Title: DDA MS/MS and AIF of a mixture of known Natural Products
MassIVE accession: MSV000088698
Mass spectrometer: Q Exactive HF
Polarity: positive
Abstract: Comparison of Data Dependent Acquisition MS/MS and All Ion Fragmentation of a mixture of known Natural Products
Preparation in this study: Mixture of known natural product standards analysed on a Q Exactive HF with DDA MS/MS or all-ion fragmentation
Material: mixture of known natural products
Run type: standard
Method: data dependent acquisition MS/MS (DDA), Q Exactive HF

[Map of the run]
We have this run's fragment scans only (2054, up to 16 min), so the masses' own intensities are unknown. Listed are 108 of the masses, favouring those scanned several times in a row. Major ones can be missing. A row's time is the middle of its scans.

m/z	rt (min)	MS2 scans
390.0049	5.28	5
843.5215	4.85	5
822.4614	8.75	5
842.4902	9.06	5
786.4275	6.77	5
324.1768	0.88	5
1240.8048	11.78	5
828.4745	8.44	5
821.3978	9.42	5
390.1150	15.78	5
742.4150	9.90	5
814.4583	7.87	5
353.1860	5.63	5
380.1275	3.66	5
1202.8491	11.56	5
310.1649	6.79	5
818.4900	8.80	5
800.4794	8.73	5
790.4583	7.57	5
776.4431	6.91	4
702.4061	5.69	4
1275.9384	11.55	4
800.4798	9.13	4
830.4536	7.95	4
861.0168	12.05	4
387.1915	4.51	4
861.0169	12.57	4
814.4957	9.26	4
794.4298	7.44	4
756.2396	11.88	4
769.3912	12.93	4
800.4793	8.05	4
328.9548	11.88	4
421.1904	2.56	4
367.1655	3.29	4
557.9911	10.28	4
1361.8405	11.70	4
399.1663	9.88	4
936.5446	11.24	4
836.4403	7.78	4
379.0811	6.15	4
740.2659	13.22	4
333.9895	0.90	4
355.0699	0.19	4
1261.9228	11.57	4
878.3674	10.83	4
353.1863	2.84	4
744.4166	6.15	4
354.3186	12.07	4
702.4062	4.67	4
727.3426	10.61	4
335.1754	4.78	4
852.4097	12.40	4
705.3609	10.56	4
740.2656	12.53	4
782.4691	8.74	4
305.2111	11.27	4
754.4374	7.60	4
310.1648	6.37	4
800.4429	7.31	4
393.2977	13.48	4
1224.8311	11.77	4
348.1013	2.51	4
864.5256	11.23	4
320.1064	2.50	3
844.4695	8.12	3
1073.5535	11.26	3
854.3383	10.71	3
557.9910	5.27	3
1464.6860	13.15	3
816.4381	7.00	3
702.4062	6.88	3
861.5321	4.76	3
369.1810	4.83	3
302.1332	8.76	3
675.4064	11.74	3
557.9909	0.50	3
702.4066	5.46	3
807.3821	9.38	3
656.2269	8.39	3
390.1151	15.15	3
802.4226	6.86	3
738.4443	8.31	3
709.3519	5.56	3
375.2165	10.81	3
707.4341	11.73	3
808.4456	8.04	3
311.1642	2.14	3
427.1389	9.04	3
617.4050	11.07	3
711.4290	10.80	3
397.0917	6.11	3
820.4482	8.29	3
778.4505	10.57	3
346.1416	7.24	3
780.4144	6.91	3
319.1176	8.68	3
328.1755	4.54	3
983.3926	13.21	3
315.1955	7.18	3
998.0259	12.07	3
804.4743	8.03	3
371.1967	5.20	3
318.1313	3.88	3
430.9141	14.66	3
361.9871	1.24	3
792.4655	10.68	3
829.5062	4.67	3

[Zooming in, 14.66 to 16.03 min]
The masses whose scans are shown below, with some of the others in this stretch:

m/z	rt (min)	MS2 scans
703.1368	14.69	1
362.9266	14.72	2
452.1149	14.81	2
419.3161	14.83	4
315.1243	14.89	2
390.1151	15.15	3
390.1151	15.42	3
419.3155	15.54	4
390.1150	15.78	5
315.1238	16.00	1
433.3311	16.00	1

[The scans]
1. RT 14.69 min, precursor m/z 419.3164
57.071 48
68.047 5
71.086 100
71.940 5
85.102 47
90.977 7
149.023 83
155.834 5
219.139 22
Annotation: C26H43O4+; most likely C26H42O4 as [M+H]+. No structure assigned. Likely class: Benzene and substituted derivatives.
Fragment ions: 219.139 = C14H19O2+; 149.023 = C8H5O3+; 85.102 = C6H13+; 71.086 = C5H11+; 57.071 = C4H9+

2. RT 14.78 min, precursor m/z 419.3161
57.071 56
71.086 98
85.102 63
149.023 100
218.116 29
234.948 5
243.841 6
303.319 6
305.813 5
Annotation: C26H43O4+; most likely C26H42O4 as [M+H]+. No structure assigned. Likely class: Benzene and substituted derivatives.
Fragment ions: 149.023 = C8H5O3+; 85.102 = C6H13+; 71.086 = C5H11+; 57.071 = C4H9+

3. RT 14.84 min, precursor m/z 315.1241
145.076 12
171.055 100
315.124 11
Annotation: C19H15N4O+; most likely C19H14N4O as [M+H]+. No structure assigned.
Fragment ions: 315.124 = C19H15N4O+ precursor; 171.055 = C10H7N2O+ loss of C9H8N2; 145.076 = C9H9N2+ loss of C10H6N2O
Chance of each structure for C19H14N4O [M+H]+: 1,3-di(quinolin-6-yl)urea, O=C(Nc1ccc2ncccc2c1)Nc1ccc2ncccc2c1 27%; 1,3-di(quinolin-8-yl)urea, O=C(Nc1cccc2cccnc12)Nc1cccc2cccnc12 7%; 1,3-di(isoquinolin-5-yl)urea, O=C(Nc1cccc2cnccc12)Nc1cccc2cnccc12 4%; 1,3-di(quinolin-5-yl)urea, O=C(Nc1cccc2ncccc12)Nc1cccc2ncccc12 3%; other 59%

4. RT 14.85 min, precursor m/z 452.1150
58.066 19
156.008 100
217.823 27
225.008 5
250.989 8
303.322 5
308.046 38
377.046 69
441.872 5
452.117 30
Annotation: Tentative formulas, best first: C15H22N3O13+ 0.33. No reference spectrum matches.

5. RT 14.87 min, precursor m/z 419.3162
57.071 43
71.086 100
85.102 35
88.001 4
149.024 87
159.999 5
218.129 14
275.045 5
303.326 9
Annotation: C26H43O4+; most likely C26H42O4 as [M+H]+. No structure assigned. Likely class: Benzene and substituted derivatives.
Fragment ions: 149.024 = C8H5O3+; 85.102 = C6H13+; 71.086 = C5H11+; 57.071 = C4H9+

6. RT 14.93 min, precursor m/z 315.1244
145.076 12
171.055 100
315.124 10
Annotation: C19H15N4O+; most likely C19H14N4O as [M+H]+. No structure assigned.
Fragment ions: 315.124 = C19H15N4O+ precursor; 171.055 = C10H7N2O+ loss of C9H8N2; 145.076 = C9H9N2+ loss of C10H6N2O
Chance of each structure for C19H14N4O [M+H]+: 1,3-di(quinolin-6-yl)urea, O=C(Nc1ccc2ncccc2c1)Nc1ccc2ncccc2c1 27%; 1,3-di(quinolin-8-yl)urea, O=C(Nc1cccc2cccnc12)Nc1cccc2cccnc12 7%; 1,3-di(isoquinolin-5-yl)urea, O=C(Nc1cccc2cnccc12)Nc1cccc2cnccc12 4%; 1,3-di(quinolin-5-yl)urea, O=C(Nc1cccc2ncccc12)Nc1cccc2ncccc12 3%; other 59%

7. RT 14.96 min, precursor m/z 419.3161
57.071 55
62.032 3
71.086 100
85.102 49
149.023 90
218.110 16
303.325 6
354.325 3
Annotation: C26H43O4+; most likely C26H42O4 as [M+H]+. No structure assigned. Likely class: Benzene and substituted derivatives.
Fragment ions: 149.023 = C8H5O3+; 85.102 = C6H13+; 71.086 = C5H11+; 57.071 = C4H9+

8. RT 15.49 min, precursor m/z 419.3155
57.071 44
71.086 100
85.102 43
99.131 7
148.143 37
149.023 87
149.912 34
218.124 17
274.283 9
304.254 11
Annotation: C26H43O4+; most likely C26H42O4 as [M+H]+. No structure assigned. Likely class: Benzene and substituted derivatives.
Fragment ions: 149.023 = C8H5O3+; 85.102 = C6H13+; 71.086 = C5H11+; 57.071 = C4H9+

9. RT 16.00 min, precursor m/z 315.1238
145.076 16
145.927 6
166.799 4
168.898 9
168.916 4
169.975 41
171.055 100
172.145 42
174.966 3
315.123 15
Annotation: Low-mass fragments fit 172.145 C8H18N3O+, 145.076 C9H9N2+. No formula scored well. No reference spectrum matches.

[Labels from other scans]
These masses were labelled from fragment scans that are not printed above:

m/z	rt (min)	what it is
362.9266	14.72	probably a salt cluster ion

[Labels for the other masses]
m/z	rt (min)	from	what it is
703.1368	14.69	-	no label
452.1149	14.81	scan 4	no label
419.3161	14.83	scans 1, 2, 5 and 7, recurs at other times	probably C26H42O4 [M+H]+ (perhaps background, or a peak's tail)
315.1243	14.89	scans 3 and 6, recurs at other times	probably C19H14N4O [M+H]+ (perhaps background, or a peak's tail)
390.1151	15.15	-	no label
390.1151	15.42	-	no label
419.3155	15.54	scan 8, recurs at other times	probably C26H42O4 [M+H]+ (perhaps background, or a peak's tail)
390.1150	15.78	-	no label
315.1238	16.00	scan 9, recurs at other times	no label (perhaps background, or a peak's tail)
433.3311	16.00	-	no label